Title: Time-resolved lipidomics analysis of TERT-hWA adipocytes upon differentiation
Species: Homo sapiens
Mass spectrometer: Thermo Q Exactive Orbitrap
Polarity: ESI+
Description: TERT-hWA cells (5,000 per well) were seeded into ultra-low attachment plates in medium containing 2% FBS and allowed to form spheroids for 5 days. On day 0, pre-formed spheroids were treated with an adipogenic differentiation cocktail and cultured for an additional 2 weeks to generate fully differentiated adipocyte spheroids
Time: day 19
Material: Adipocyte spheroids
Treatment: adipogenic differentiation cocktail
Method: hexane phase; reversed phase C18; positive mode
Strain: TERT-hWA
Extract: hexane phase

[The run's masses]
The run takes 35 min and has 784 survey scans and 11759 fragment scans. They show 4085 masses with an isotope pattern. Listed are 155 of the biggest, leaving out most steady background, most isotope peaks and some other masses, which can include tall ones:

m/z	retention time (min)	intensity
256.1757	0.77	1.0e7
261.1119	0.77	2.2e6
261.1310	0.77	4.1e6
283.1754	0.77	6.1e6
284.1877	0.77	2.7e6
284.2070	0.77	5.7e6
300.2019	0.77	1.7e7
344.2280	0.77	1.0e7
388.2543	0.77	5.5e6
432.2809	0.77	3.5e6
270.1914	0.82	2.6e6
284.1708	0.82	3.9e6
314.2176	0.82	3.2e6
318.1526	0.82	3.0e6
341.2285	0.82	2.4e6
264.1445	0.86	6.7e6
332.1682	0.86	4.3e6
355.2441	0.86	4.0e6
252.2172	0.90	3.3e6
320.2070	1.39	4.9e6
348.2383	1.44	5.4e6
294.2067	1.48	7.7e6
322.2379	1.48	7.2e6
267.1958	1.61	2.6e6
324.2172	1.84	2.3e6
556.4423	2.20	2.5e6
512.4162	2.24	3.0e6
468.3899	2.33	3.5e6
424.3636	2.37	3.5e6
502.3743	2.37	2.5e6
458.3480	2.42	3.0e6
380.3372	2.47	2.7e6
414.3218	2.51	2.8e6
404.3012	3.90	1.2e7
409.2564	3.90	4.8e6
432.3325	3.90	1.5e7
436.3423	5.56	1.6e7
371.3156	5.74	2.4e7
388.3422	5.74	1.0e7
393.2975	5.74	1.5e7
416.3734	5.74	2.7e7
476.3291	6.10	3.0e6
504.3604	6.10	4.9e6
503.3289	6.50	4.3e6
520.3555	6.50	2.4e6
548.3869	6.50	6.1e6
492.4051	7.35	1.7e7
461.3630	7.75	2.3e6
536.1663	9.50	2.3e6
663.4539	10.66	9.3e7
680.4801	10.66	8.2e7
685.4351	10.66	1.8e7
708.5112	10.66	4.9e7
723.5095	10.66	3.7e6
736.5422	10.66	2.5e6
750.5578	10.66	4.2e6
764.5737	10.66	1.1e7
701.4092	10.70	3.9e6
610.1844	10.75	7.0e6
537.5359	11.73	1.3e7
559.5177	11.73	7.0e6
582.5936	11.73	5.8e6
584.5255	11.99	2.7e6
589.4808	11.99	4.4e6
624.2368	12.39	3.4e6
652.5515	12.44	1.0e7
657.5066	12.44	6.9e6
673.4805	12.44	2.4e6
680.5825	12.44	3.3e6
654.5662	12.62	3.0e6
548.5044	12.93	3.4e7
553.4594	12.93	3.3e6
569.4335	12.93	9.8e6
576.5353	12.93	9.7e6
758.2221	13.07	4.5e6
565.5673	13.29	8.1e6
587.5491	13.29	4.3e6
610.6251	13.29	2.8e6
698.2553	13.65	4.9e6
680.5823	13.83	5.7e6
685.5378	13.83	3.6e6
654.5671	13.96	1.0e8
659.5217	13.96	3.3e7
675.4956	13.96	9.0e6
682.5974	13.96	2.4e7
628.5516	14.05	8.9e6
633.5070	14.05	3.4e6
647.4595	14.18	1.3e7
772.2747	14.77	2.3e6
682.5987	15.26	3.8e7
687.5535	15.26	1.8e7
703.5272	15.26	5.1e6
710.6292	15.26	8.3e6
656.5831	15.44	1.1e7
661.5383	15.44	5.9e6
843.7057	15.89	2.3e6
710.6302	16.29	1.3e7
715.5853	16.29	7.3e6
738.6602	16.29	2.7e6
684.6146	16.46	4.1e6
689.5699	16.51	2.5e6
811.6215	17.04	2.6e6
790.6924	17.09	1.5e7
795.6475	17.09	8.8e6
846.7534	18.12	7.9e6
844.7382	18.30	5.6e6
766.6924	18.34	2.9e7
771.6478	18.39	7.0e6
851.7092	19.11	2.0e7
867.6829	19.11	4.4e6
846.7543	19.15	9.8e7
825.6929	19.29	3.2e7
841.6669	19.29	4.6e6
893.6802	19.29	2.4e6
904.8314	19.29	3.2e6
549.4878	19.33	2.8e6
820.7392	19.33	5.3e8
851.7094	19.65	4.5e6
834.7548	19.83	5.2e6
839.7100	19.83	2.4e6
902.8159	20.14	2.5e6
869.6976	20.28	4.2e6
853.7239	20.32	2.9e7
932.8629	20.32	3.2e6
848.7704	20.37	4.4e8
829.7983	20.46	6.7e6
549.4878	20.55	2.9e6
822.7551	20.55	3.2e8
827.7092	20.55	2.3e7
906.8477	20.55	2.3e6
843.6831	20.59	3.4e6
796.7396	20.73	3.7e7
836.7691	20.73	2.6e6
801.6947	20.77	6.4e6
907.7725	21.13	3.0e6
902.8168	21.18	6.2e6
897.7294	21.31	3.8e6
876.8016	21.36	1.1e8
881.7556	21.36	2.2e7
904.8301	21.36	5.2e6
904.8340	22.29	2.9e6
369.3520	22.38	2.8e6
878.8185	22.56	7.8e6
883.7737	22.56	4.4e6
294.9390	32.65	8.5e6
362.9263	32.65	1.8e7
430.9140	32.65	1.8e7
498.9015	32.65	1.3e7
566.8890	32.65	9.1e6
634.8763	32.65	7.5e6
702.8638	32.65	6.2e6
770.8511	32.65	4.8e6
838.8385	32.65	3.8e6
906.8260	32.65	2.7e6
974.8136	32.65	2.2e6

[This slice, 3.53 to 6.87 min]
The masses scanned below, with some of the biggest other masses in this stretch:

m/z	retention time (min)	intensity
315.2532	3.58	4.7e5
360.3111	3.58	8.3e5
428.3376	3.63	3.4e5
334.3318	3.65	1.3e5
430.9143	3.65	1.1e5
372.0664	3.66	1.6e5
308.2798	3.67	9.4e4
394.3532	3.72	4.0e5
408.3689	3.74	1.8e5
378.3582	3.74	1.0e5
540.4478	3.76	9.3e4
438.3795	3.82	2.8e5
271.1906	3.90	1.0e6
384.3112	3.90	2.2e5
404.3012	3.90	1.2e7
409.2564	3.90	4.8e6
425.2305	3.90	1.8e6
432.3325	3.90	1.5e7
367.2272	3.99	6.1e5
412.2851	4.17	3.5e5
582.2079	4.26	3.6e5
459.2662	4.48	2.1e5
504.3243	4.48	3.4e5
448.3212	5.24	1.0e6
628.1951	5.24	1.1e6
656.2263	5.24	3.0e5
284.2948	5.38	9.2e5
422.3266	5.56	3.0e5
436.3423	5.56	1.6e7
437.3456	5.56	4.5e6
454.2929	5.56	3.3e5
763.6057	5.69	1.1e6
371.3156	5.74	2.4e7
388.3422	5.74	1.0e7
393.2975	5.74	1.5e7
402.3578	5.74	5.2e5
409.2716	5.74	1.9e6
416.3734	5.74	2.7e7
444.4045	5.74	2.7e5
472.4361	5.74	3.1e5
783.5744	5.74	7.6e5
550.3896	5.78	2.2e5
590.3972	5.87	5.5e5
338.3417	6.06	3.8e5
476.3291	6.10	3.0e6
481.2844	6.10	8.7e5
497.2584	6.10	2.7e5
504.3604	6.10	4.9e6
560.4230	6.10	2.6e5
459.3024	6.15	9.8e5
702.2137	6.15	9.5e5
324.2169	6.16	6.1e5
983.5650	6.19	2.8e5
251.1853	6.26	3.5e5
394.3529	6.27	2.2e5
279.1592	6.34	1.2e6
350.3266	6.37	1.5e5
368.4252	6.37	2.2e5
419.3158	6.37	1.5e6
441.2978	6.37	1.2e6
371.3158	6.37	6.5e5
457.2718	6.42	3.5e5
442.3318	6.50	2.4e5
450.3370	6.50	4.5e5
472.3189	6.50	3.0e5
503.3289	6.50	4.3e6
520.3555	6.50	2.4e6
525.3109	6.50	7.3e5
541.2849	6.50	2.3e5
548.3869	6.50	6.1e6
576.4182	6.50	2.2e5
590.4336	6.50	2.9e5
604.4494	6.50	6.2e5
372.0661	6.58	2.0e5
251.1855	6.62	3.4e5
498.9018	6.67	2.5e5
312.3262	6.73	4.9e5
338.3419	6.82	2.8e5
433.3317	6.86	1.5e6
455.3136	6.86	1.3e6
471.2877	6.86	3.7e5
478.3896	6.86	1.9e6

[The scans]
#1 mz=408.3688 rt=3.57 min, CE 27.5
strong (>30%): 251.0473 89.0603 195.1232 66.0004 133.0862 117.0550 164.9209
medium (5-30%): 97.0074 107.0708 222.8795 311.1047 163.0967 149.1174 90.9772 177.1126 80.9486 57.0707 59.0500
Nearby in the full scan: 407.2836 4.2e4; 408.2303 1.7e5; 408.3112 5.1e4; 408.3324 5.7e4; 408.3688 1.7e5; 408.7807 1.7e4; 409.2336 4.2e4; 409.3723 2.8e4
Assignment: Best ion formula, uncertain: C22H50NO5+. The spectrum may be mixed.
Chance of each structure for C22H46O5 [M+NH4]+: 2-[2-[2-(2-tetradecoxyethoxy)ethoxy]ethoxy]ethanol, CCCCCCCCCCCCCCOCCOCCOCCOCCO, p=0.39; CCCCCCCCCCCCC(C)OCCOCCOCCOCCO (in silico), p=0.03; something else, p=0.58
Assigned peaks: m/z 57.0707 C4H9+; m/z 59.0500 C3H7O+; m/z 107.0708 C4H11O3+; m/z 117.0550 C5H9O3+; m/z 149.1174 C7H17O3+; m/z 163.0967 C7H15O4+; m/z 195.1232 C8H19O5+

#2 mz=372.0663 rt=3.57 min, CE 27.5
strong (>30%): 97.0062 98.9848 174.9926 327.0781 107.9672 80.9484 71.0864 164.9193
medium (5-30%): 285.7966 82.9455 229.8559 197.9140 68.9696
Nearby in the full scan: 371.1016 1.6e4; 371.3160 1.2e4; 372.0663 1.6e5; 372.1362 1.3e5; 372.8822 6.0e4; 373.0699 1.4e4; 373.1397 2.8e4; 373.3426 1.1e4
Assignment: Likely inorganic or metal-containing ion. The spectrum may be mixed.

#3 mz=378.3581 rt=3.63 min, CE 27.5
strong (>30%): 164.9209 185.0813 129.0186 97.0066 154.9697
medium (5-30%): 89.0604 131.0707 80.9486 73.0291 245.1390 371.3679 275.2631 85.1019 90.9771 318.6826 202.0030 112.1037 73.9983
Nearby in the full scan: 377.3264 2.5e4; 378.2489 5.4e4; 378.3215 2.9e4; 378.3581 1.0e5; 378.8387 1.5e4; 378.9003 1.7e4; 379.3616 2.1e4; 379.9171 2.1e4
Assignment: Best ion formula, uncertain: C21H48NO4+. This spectrum alone may not be enough to confirm it. Much of the strong signal is not assigned to this ion. The spectrum may be mixed.

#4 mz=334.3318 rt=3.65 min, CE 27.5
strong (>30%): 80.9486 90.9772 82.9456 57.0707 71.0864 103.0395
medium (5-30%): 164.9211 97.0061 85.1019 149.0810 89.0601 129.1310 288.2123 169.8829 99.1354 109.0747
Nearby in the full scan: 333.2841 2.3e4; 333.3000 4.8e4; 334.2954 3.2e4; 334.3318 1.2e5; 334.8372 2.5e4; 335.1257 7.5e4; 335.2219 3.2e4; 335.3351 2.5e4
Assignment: Best ion formula, uncertain: C19H44NO3+. A better scan would help confirm this. Much of the strong signal is not assigned to this ion.

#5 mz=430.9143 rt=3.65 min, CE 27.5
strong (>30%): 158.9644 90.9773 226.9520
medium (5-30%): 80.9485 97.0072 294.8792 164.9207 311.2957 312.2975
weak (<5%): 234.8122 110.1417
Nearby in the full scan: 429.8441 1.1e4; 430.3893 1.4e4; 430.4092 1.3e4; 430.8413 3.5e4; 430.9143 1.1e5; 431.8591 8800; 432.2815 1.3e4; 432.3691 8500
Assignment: Likely salt cluster ion.

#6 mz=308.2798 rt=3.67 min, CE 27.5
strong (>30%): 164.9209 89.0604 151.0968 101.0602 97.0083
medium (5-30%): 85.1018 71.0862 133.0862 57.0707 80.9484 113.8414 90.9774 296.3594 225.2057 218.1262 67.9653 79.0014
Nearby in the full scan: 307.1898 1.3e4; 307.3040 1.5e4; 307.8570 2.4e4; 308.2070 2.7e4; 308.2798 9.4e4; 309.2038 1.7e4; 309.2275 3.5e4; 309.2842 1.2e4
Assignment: Likely formula C16H34O4 ([M+NH4]+, ion C16H38NO4+).
Chance of each structure for C16H34O4 [M+NH4]+: 2-[2-(2-decoxyethoxy)ethoxy]ethanol, CCCCCCCCCCOCCOCCOCCO, p=0.21; 2-[2-(2-decan-2-yloxyethoxy)ethoxy]ethanol, CCCCCCCCC(C)OCCOCCOCCO, p=0.16; 2-[2-[2-(3-methylnonoxy)ethoxy]ethoxy]ethanol, CCCCCCC(C)CCOCCOCCOCCO, p=0.03; 2-[2-(2-decan-3-yloxyethoxy)ethoxy]ethanol, CCCCCCCC(CC)OCCOCCOCCO, p=0.03; something else, p=0.57
Assigned peaks: m/z 57.0707 C4H9+; m/z 71.0862 C5H11+; m/z 85.1018 C6H13+; m/z 101.0602 C5H9O2+; m/z 151.0968 C6H15O4+

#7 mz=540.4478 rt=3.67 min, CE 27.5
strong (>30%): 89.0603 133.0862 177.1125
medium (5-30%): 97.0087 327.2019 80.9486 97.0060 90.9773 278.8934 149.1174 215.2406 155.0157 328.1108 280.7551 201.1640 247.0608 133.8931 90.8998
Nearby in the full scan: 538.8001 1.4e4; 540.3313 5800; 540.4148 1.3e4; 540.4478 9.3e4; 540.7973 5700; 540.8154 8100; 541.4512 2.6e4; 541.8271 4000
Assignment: Tentatively CCCCCCCCCCCCCCOCCOCCOCCOCCOCCOCCOCCO or a related isomer (C28H58O8, [M+NH4]+).
Assigned peaks: m/z 149.1174 C7H17O3+; m/z 201.1640 C15H21+; m/z 327.2019 C14H31O8+

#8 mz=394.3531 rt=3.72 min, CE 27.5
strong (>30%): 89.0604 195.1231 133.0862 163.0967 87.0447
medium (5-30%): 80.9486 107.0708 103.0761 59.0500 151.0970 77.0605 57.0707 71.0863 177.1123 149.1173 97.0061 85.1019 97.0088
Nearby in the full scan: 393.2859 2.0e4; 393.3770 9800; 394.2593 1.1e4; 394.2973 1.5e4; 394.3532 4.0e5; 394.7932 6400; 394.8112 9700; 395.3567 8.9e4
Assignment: Best ion formula, uncertain: C21H48NO5+.
Chance of each structure for C21H44O5 [M+NH4]+: 2-[2-[2-(2-tridecoxyethoxy)ethoxy]ethoxy]ethanol, CCCCCCCCCCCCCOCCOCCOCCOCCO, p=0.14; something else, p=0.86
Assigned peaks: m/z 57.0707 C4H9+; m/z 59.0500 C3H7O+; m/z 71.0863 C5H11+; m/z 77.0605 C3H9O2+; m/z 85.1019 C6H13+; m/z 87.0447 C4H7O2+; m/z 103.0761 C5H11O2+; m/z 107.0708 C4H11O3+; m/z 149.1173 C7H17O3+; m/z 151.0970 C6H15O4+; m/z 163.0967 C7H15O4+; m/z 195.1231 C8H19O5+

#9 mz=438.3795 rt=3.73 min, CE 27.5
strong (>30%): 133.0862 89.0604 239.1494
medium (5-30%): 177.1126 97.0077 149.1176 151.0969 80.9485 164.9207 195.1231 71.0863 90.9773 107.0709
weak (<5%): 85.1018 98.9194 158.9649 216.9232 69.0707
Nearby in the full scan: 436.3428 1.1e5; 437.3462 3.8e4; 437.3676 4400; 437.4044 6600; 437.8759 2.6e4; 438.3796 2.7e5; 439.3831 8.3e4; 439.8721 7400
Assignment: Likely formula C23H48O6 ([M+NH4]+, ion C23H52NO6+). Class: Organooxygen compounds.
Chance of each structure for C23H48O6 [M+NH4]+: 2-[2-[2-[2-(2-tridecoxyethoxy)ethoxy]ethoxy]ethoxy]ethanol, CCCCCCCCCCCCCOCCOCCOCCOCCOCCO, p=0.13; CCCCCCCCCCCC(C)OCCOCCOCCOCCOCCO (in silico), p=0.08; CCCCCCCC(CCCCC)OCCOCCOCCOCCOCCO, p=0.03; something else, p=0.76
Assigned peaks: m/z 71.0863 C5H11+; m/z 85.1018 C6H13+; m/z 107.0709 C4H11O3+; m/z 149.1176 C7H17O3+; m/z 151.0969 C6H15O4+; m/z 195.1231 C8H19O5+; m/z 239.1494 C10H23O6+

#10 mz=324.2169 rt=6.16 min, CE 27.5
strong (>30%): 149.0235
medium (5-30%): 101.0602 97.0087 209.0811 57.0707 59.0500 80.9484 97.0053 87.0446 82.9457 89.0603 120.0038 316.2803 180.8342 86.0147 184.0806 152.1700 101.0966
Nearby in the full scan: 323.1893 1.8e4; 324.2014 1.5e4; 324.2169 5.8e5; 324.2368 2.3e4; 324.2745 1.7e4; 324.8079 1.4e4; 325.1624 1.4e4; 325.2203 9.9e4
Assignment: Composition C18H30NO4+; not identified further.
Chance of each structure for C18H26O4 [M+NH4]+: 2-O-heptyl 1-O-propyl benzene-1,2-dicarboxylate, CCCCCCCOC(=O)c1ccccc1C(=O)OCCC, p=0.11; 4-O-heptyl 1-O-propyl benzene-1,4-dicarboxylate, CCCCCCCOC(=O)c1ccc(C(=O)OCCC)cc1, p=0.05; CCCOC(=O)c1ccccc1C(=O)OC(C(C)C)C(C)C, p=0.04; something else, p=0.80
Assigned peaks: m/z 57.0707 C4H9+; m/z 59.0500 C3H7O+; m/z 87.0446 C4H7O2+; m/z 101.0602 C5H9O2+; m/z 101.0966 C6H13O+; m/z 149.0235 C8H5O3+; m/z 209.0811 C11H13O4+

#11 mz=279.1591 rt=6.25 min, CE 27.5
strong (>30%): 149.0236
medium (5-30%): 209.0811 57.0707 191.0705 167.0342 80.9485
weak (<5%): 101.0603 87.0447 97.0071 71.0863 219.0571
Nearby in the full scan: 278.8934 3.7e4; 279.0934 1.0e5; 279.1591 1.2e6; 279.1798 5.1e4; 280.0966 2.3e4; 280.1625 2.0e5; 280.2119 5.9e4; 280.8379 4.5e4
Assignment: Likely formula C16H22O4 ([M+H]+, ion C16H23O4+).
Chance of each structure for C16H22O4 [M+H]+: 2-O-pentan-2-yl 1-O-propyl benzene-1,2-dicarboxylate, CCCOC(=O)c1ccccc1C(=O)OC(C)CCC, p=0.06; Dibutyl phthalate, CCCCOC(=O)c1ccccc1C(=O)OCCCC, p=0.04; Diisobutyl phthalate, CC(C)COC(=O)c1ccccc1C(=O)OCC(C)C, p=0.03; something else, p=0.87
Assigned peaks: m/z 57.0707 C4H9+; m/z 149.0236 C8H5O3+; m/z 167.0342 C8H7O4+; m/z 191.0705 C11H11O3+ (loss of C5H12O); m/z 209.0811 C11H13O4+ (loss of C5H10)

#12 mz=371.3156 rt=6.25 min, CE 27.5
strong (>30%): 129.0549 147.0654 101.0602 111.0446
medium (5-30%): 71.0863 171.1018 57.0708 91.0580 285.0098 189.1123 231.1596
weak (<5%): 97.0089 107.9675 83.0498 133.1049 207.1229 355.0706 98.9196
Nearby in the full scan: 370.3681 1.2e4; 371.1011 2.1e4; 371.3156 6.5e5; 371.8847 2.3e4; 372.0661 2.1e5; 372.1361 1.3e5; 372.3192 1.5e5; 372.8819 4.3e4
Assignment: Level 3: C22H42O4 | [M+H]+ | Di(2-ethylhexyl) adipate or isomer | CCCCC(CC)COC(=O)CCCCC(=O)OCC(CC)CCCC.
Assigned peaks: m/z 57.0708 C4H9+; m/z 71.0863 C5H11+; m/z 101.0602 C5H9O2+; m/z 111.0446 C6H7O2+; m/z 129.0549 C6H9O3+; m/z 147.0654 C6H11O4+

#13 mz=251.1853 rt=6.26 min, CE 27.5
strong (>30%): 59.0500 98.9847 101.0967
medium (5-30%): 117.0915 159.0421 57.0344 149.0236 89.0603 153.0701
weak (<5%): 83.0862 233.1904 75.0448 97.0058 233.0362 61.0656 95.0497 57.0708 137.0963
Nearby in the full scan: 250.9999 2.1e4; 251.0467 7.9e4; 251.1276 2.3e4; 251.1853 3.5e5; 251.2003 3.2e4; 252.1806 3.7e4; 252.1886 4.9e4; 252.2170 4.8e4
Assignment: Likely formula C12H26O5 ([M+H]+, ion C12H27O5+).
Chance of each structure for C12H26O5 [M+H]+: Tetrapropylene glycol, CC(O)COC(C)COC(C)COC(C)CO, p=0.31; 1-[2-[2-(2-hydroxypropoxy)propoxy]propoxy]propan-2-ol, CC(O)COCC(C)OCC(C)OCC(C)O, p=0.06; 3-[3-[3-(3-hydroxypropoxy)propoxy]propoxy]propan-1-ol, OCCCOCCCOCCCOCCCO, p=0.05; CC(O)COC(C)COCC(C)OCC(C)O, p=0.03; something else, p=0.55
Assigned peaks: m/z 57.0344 C3H5O+; m/z 59.0500 C3H7O+; m/z 75.0448 C3H7O2+; m/z 83.0862 C6H11+; m/z 89.0603 C4H9O2+; m/z 101.0967 C6H13O+; m/z 117.0915 C6H13O2+

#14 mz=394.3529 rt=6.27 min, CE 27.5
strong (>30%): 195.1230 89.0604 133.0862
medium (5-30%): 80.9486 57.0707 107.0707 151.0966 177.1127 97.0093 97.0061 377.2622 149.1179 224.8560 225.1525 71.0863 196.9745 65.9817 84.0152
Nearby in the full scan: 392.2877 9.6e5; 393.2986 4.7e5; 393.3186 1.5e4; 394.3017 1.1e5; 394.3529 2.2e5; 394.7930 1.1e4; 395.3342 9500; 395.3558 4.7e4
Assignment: Likely formula C21H44O5 ([M+NH4]+, ion C21H48NO5+). Class: Organooxygen compounds.
Assigned peaks: m/z 57.0707 C4H9+; m/z 71.0863 C5H11+; m/z 107.0707 C4H11O3+; m/z 149.1179 C7H17O3+; m/z 151.0966 C6H15O4+; m/z 195.1230 C8H19O5+

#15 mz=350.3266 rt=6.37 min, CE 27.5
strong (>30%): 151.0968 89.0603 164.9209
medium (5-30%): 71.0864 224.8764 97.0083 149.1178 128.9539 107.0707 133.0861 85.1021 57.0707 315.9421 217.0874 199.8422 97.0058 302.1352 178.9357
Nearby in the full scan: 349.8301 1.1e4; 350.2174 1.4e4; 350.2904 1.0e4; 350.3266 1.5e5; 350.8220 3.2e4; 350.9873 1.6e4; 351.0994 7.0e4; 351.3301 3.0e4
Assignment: Likely formula C19H40O4 ([M+NH4]+, ion C19H44NO4+). Class: Organooxygen compounds.
Chance of each structure for C19H40O4 [M+NH4]+: 2-[2-(2-tridecoxyethoxy)ethoxy]ethanol, CCCCCCCCCCCCCOCCOCCOCCO, p=0.49; 2-[2-(2-tridecan-2-yloxyethoxy)ethoxy]ethanol, CCCCCCCCCCCC(C)OCCOCCOCCO, p=0.05; something else, p=0.46
Assigned peaks: m/z 57.0707 C4H9+; m/z 71.0864 C5H11+; m/z 85.1021 C6H13+; m/z 107.0707 C4H11O3+; m/z 149.1178 C7H17O3+; m/z 151.0968 C6H15O4+

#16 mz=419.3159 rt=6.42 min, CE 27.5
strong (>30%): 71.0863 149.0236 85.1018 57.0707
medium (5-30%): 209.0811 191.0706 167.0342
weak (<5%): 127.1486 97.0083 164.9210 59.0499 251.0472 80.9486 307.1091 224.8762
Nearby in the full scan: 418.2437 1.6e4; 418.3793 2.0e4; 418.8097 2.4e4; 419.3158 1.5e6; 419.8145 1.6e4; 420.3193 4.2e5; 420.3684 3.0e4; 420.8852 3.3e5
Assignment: Level 4: C26H42O4 | [M+H]+.
Assigned peaks: m/z 57.0707 C4H9+; m/z 71.0863 C5H11+; m/z 85.1018 C6H13+; m/z 149.0236 C8H5O3+; m/z 167.0342 C8H7O4+; m/z 191.0706 C11H11O3+; m/z 209.0811 C11H13O4+

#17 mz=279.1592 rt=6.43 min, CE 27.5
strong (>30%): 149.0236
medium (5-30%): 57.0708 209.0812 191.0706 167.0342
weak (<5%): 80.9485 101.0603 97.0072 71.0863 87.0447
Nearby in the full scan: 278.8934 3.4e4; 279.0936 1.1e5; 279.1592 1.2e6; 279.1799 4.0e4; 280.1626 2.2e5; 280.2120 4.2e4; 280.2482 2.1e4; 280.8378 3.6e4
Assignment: Likely formula C16H22O4 ([M+H]+, ion C16H23O4+). Class: Benzene and substituted derivatives.
Chance of each structure for C16H22O4 [M+H]+: 2-O-pentan-2-yl 1-O-propyl benzene-1,2-dicarboxylate, CCCOC(=O)c1ccccc1C(=O)OC(C)CCC, p=0.06; Dibutyl phthalate, CCCCOC(=O)c1ccccc1C(=O)OCCCC, p=0.04; Diisobutyl phthalate, CC(C)COC(=O)c1ccccc1C(=O)OCC(C)C, p=0.03; something else, p=0.87
Assigned peaks: m/z 57.0708 C4H9+; m/z 149.0236 C8H5O3+; m/z 167.0342 C8H7O4+; m/z 191.0706 C11H11O3+ (loss of C5H12O); m/z 209.0812 C11H13O4+ (loss of C5H10)

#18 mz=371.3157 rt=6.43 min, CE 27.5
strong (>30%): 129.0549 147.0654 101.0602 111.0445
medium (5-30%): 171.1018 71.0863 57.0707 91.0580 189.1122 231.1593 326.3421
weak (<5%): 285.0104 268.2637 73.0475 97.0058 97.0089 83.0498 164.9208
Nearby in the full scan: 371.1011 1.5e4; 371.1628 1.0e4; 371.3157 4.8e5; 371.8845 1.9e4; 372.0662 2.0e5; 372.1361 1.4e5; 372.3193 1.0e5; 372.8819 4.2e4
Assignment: [M+H]+ of C22H42O4. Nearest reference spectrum Di(2-ethylhexyl) adipate, CCCCC(CC)COC(=O)CCCCC(=O)OCC(CC)CCCC; the fit is partial, so an isomer is as likely.
Assigned peaks: m/z 57.0707 C4H9+; m/z 71.0863 C5H11+; m/z 101.0602 C5H9O2+; m/z 111.0445 C6H7O2+; m/z 129.0549 C6H9O3+; m/z 147.0654 C6H11O4+

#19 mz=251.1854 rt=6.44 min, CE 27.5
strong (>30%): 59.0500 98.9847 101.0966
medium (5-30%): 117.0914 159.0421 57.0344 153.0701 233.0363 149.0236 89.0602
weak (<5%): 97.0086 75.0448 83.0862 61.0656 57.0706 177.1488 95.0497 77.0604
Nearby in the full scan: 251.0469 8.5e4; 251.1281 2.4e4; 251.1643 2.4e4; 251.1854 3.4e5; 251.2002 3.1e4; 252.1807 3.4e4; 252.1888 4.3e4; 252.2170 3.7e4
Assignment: Likely formula C12H26O5 ([M+H]+, ion C12H27O5+).
Chance of each structure for C12H26O5 [M+H]+: Tetrapropylene glycol, CC(O)COC(C)COC(C)COC(C)CO, p=0.31; 1-[2-[2-(2-hydroxypropoxy)propoxy]propoxy]propan-2-ol, CC(O)COCC(C)OCC(C)OCC(C)O, p=0.06; 3-[3-[3-(3-hydroxypropoxy)propoxy]propoxy]propan-1-ol, OCCCOCCCOCCCOCCCO, p=0.05; CC(O)COC(C)COCC(C)OCC(C)O, p=0.03; something else, p=0.55
Assigned peaks: m/z 57.0344 C3H5O+; m/z 59.0500 C3H7O+; m/z 75.0448 C3H7O2+; m/z 83.0862 C6H11+; m/z 89.0602 C4H9O2+; m/z 101.0966 C6H13O+; m/z 117.0914 C6H13O2+

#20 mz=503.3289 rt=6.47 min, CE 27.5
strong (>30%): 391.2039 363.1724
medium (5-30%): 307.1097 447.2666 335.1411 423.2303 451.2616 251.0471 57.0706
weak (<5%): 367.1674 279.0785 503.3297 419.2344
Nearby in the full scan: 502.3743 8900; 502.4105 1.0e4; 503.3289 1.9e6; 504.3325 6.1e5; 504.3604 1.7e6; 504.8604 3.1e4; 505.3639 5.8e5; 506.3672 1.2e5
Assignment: [M+H]+ of C30H47O4P; best candidate, uncertain: bis(2,4-ditert-butylphenyl) ethyl phosphate, CCOP(=O)(Oc1ccc(C(C)(C)C)cc1C(C)(C)C)Oc1ccc(C(C)(C)C)cc1C(C)(C)C.
Chance of each structure for C30H47O4P [M+H]+: bis(2,4-ditert-butylphenyl) ethyl phosphate, CCOP(=O)(Oc1ccc(C(C)(C)C)cc1C(C)(C)C)Oc1ccc(C(C)(C)C)cc1C(C)(C)C, p=0.66; something else, p=0.34
Assigned peaks: m/z 57.0706 C4H9+; m/z 251.0471 C12H12O4P+; m/z 307.1097 C16H20O4P+; m/z 335.1411 C18H24O4P+; m/z 363.1724 C20H28O4P+; m/z 391.2039 C22H32O4P+; m/z 447.2666 C26H40O4P+ (loss of C4H8); m/z 503.3297 C30H48O4P+ precursor

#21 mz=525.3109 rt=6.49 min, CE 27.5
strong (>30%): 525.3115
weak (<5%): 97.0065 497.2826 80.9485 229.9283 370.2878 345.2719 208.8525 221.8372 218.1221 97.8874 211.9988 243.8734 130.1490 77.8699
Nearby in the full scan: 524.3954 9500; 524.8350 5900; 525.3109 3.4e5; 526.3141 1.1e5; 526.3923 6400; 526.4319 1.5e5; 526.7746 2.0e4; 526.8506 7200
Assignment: Comes out with scan 20, and the two masses fit one molecule, C30H47O4P, as [M+H]+ there and [M+Na]+ here. The ion is then C30H47NaO4P+.

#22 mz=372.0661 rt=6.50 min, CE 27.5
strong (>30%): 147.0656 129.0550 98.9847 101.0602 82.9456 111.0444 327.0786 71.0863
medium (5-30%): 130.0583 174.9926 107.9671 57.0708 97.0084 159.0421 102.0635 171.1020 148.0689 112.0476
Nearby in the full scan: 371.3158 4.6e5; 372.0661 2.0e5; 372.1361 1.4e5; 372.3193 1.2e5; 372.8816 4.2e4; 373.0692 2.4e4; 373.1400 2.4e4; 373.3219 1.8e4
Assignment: Small ions: 171.1020 C9H15O3+, 147.0656 C6H11O4+, 129.0550 C6H9O3+, 111.0444 C6H7O2+, 101.0602 C5H9O2+, 71.0863 C5H11+. The spectrum may be mixed.

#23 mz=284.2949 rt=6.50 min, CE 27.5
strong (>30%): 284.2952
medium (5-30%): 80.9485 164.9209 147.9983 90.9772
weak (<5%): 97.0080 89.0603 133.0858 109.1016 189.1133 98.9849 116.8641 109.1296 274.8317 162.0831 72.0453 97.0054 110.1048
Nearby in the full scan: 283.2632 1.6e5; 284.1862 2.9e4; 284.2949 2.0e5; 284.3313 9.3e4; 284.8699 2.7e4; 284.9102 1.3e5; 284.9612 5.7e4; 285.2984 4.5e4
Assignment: Unassigned. The spectrum may be mixed.

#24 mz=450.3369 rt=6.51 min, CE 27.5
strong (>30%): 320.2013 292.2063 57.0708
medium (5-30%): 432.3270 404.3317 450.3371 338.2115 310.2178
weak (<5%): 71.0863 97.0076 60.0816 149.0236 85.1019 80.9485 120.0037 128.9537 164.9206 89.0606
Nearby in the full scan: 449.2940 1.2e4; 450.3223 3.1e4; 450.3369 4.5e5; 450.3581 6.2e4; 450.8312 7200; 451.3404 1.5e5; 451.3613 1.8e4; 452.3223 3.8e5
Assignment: Neutral losses: H2O to 432.3270, CH2O2 to 404.3317.

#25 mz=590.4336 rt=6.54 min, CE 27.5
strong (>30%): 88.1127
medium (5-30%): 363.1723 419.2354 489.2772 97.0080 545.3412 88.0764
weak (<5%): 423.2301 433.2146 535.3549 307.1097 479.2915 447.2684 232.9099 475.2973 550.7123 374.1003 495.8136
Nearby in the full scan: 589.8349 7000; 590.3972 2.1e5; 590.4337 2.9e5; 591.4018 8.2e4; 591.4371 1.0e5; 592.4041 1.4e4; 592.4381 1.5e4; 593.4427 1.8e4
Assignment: Small ions: 88.1127 C5H14N+, 88.0764 C4H10NO+. Ranked ion formulas (unconfirmed): C35H61NO4P+ 0.40.

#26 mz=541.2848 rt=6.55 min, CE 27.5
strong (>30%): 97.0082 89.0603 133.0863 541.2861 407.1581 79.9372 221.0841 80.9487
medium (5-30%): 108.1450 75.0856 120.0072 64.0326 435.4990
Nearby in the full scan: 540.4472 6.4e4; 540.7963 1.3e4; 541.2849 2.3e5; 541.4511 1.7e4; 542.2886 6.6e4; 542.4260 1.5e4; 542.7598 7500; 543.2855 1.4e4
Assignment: Elutes with scan 20, and the two masses fit one molecule, C30H47O4P, as [M+H]+ there and [M+K]+ here. That would make the ion C30H47KO4P+.

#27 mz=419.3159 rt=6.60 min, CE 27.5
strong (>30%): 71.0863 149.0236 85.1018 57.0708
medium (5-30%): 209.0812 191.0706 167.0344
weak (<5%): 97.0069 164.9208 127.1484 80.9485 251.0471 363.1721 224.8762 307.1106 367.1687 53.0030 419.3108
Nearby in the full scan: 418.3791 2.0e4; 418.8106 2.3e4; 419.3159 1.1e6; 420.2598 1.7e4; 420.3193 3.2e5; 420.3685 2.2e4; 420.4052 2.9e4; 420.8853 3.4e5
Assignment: C26H43O4+ fits the precursor's mass; [M+H]+ of C26H42O4. Structure not assigned.
Assigned peaks: m/z 57.0708 C4H9+; m/z 71.0863 C5H11+; m/z 85.1018 C6H13+; m/z 149.0236 C8H5O3+; m/z 167.0344 C8H7O4+; m/z 191.0706 C11H11O3+; m/z 209.0812 C11H13O4+

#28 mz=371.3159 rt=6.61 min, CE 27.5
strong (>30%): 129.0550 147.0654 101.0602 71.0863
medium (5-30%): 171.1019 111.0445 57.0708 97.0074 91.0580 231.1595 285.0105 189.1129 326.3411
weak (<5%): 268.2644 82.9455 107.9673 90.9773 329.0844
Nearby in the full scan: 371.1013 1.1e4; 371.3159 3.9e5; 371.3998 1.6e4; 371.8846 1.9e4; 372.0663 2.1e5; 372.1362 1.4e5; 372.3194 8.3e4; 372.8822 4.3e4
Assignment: Level 3: C22H42O4 | [M+H]+ | Di(2-ethylhexyl) adipate or isomer | CCCCC(CC)COC(=O)CCCCC(=O)OCC(CC)CCCC.
Assigned peaks: m/z 57.0708 C4H9+; m/z 71.0863 C5H11+; m/z 101.0602 C5H9O2+; m/z 111.0445 C6H7O2+; m/z 129.0550 C6H9O3+; m/z 147.0654 C6H11O4+

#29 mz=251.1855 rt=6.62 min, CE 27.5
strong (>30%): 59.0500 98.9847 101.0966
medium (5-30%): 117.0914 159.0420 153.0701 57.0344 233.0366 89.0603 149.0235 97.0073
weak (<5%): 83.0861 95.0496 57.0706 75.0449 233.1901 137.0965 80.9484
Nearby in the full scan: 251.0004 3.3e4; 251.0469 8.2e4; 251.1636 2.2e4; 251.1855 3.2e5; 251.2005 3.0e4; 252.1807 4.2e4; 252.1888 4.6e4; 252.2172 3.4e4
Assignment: Likely formula C12H26O5 ([M+H]+, ion C12H27O5+).
Chance of each structure for C12H26O5 [M+H]+: Tetrapropylene glycol, CC(O)COC(C)COC(C)COC(C)CO, p=0.31; 1-[2-[2-(2-hydroxypropoxy)propoxy]propoxy]propan-2-ol, CC(O)COCC(C)OCC(C)OCC(C)O, p=0.06; 3-[3-[3-(3-hydroxypropoxy)propoxy]propoxy]propan-1-ol, OCCCOCCCOCCCOCCCO, p=0.05; CC(O)COC(C)COCC(C)OCC(C)O, p=0.03; something else, p=0.55
Assigned peaks: m/z 57.0344 C3H5O+; m/z 59.0500 C3H7O+; m/z 83.0861 C6H11+; m/z 89.0603 C4H9O2+; m/z 95.0496 C6H7O+; m/z 101.0966 C6H13O+; m/z 117.0914 C6H13O2+

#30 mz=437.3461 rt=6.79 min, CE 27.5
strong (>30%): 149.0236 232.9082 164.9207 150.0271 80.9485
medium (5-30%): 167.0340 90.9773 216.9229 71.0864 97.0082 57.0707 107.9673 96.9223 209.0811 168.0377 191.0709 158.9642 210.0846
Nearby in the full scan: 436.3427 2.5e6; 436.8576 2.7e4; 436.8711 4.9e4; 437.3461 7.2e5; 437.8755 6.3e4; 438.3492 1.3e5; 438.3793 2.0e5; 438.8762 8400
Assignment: Composition C26H46NO4+; not identified further. What was isolated is the M+1 isotope of that ion.

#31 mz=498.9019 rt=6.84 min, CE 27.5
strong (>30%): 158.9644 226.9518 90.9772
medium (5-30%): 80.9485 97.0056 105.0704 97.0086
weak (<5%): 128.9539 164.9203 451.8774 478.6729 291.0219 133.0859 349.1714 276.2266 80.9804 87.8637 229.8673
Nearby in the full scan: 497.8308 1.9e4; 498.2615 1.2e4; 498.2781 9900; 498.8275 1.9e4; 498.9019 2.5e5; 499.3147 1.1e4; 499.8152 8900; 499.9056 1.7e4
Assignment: Likely salt cluster ion.

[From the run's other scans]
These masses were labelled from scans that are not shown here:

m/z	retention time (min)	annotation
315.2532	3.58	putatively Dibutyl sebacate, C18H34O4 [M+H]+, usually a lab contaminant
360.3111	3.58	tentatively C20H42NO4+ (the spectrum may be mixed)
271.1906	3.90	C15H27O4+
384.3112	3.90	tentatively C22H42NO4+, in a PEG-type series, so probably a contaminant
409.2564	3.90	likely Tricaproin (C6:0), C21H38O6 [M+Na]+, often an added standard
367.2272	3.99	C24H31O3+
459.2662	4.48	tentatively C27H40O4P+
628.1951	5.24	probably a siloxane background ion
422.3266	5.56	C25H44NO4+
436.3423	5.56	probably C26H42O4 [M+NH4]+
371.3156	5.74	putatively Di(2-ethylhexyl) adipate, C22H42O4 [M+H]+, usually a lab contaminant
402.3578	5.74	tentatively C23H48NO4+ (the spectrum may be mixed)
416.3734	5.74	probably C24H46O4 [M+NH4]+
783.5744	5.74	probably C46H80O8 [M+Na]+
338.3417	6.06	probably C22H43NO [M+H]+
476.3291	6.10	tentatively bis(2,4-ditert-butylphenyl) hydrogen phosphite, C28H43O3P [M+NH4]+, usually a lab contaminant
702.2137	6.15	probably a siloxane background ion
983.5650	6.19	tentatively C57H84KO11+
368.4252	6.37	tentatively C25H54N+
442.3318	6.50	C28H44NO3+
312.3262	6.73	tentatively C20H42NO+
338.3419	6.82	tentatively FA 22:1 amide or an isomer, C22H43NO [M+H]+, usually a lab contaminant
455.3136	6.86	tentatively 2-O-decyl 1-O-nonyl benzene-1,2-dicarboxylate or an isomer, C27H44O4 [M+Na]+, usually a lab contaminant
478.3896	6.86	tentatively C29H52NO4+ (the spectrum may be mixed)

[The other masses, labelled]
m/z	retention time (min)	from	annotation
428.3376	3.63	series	probably an ethoxylated polymer, one of a series 44.026 Da apart in neutral mass
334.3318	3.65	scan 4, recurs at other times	tentatively C19H44NO3+ (the spectrum may be mixed) (perhaps background, or a peak's tail)
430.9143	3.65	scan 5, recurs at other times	probably a salt cluster ion (perhaps background, or a peak's tail)
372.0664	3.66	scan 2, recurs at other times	probably an inorganic or metal-containing ion (perhaps background, or a peak's tail)
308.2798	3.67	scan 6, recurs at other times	probably C16H34O4 [M+NH4]+ (perhaps background, or a peak's tail)
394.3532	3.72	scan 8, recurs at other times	tentatively C21H48NO5+ (perhaps background, or a peak's tail)
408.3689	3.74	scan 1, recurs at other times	tentatively C22H50NO5+ (the spectrum may be mixed) (perhaps background, or a peak's tail)
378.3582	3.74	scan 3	tentatively C21H48NO4+ (the spectrum may be mixed)
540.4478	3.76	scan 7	tentatively CCCCCCCCCCCCCCOCCOCCOCCOCCOCCOCCOCCO or an isomer, C28H58O8 [M+NH4]+, usually a lab contaminant
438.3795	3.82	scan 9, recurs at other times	probably C23H48O6 [M+NH4]+ (perhaps background, or a peak's tail)
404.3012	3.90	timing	probably [M+NH4]+ of the molecule that gives 409.2564 (likely Tricaproin (C6:0)), often an added standard
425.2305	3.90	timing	probably [M+K]+ of the molecule that gives 409.2564 (likely Tricaproin (C6:0)), often an added standard
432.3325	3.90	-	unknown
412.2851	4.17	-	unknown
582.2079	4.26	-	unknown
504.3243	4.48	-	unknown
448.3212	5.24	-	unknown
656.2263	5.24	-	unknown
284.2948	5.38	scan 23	unknown
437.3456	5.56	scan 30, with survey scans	probably an isotope peak of 436.3423
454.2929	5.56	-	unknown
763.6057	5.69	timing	probably [2M+Na]+ of the molecule that gives 371.3156 (putatively Di(2-ethylhexyl) adipate), usually a lab contaminant
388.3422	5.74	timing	probably [M+NH4]+ of the molecule that gives 371.3156 (putatively Di(2-ethylhexyl) adipate), usually a lab contaminant
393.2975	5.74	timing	probably [M+Na]+ of the molecule that gives 371.3156 (putatively Di(2-ethylhexyl) adipate), usually a lab contaminant
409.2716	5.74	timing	probably [M+K]+ of the molecule that gives 371.3156 (putatively Di(2-ethylhexyl) adipate), usually a lab contaminant
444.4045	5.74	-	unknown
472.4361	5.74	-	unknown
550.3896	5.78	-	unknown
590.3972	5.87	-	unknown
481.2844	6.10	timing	probably [M+Na]+ of the molecule that gives 476.3291 (C28H43O3P), usually a lab contaminant
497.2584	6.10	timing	probably [M+K]+ of the molecule that gives 476.3291 (C28H43O3P), usually a lab contaminant
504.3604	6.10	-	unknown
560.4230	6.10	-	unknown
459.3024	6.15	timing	probably [M+H]+ of the molecule that gives 476.3291 (C28H43O3P), usually a lab contaminant
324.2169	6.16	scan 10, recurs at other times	C18H30NO4+ (perhaps background, or a peak's tail)
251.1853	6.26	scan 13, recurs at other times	probably C12H26O5 [M+H]+ (perhaps background, or a peak's tail)
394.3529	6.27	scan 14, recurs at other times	probably C21H44O5 [M+NH4]+ (perhaps background, or a peak's tail)
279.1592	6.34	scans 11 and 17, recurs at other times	probably C16H22O4 [M+H]+ (perhaps background, or a peak's tail)
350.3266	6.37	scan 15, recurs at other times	probably C19H40O4 [M+NH4]+ (perhaps background, or a peak's tail)
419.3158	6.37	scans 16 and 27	probably C26H42O4 [M+H]+
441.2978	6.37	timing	probably [M+Na]+ of the molecule that gives 419.3158 (C26H42O4)
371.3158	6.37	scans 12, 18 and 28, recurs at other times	tentatively Di(2-ethylhexyl) adipate or an isomer, C22H42O4 [M+H]+, usually a lab contaminant (perhaps background, or a peak's tail)
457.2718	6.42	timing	probably [M+K]+ of the molecule that gives 419.3158 (C26H42O4)
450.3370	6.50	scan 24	unknown
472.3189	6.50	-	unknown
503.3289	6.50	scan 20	tentatively bis(2,4-ditert-butylphenyl) ethyl phosphate, C30H47O4P [M+H]+, usually a lab contaminant
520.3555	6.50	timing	probably [M+NH4]+ of the molecule that gives 503.3289 (tentatively bis(2,4-ditert-butylphenyl) ethyl phosphate), usually a lab contaminant
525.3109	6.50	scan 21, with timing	probably [M+Na]+ of the molecule that gives 503.3289 (tentatively bis(2,4-ditert-butylphenyl) ethyl phosphate), usually a lab contaminant
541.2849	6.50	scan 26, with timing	probably [M+K]+ of the molecule that gives 503.3289 (tentatively bis(2,4-ditert-butylphenyl) ethyl phosphate), usually a lab contaminant
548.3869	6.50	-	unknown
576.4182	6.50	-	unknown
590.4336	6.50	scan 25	unknown
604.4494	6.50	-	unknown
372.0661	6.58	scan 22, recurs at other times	unknown (perhaps background, or a peak's tail)
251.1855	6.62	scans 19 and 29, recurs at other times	probably C12H26O5 [M+H]+ (perhaps background, or a peak's tail)
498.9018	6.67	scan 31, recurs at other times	probably a salt cluster ion (perhaps background, or a peak's tail)
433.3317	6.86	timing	probably [M+H]+ of the molecule that gives 455.3136 (C27H44O4), usually a lab contaminant
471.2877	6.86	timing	probably [M+K]+ of the molecule that gives 455.3136 (C27H44O4), usually a lab contaminant

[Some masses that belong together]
- At 3.90 min, 3 masses probably come from one molecule, likely Tricaproin (C6:0) (C21H38O6), often an added standard: 409.2564 [M+Na]+, 404.3012 [M+NH4]+ and 425.2305 [M+K]+.
- At 5.74 min, 5 masses probably come from one molecule, putatively Di(2-ethylhexyl) adipate (C22H42O4), usually a lab contaminant: 371.3156 [M+H]+, 393.2975 [M+Na]+, 388.3422 [M+NH4]+, 409.2716 [M+K]+ and 763.6057 [2M+Na]+.
- At 6.10 min, 4 masses probably come from one molecule, tentatively bis(2,4-ditert-butylphenyl) hydrogen phosphite (C28H43O3P), usually a lab contaminant: 476.3291 [M+NH4]+, 459.3024 [M+H]+, 481.2844 [M+Na]+ and 497.2584 [M+K]+.
- At 6.37 min, 3 masses probably come from one molecule, C26H42O4: 419.3158 [M+H]+, 441.2978 [M+Na]+ and 457.2718 [M+K]+.
- At 6.50 min, 4 masses probably come from one molecule, tentatively bis(2,4-ditert-butylphenyl) ethyl phosphate (C30H47O4P), usually a lab contaminant: 503.3289 [M+H]+, 525.3109 [M+Na]+, 520.3555 [M+NH4]+ and 541.2849 [M+K]+.
- At 6.86 min, 3 masses probably come from one molecule, tentatively 2-O-decyl 1-O-nonyl benzene-1,2-dicarboxylate or an isomer (C27H44O4), usually a lab contaminant: 455.3136 [M+Na]+, 433.3317 [M+H]+ and 471.2877 [M+K]+.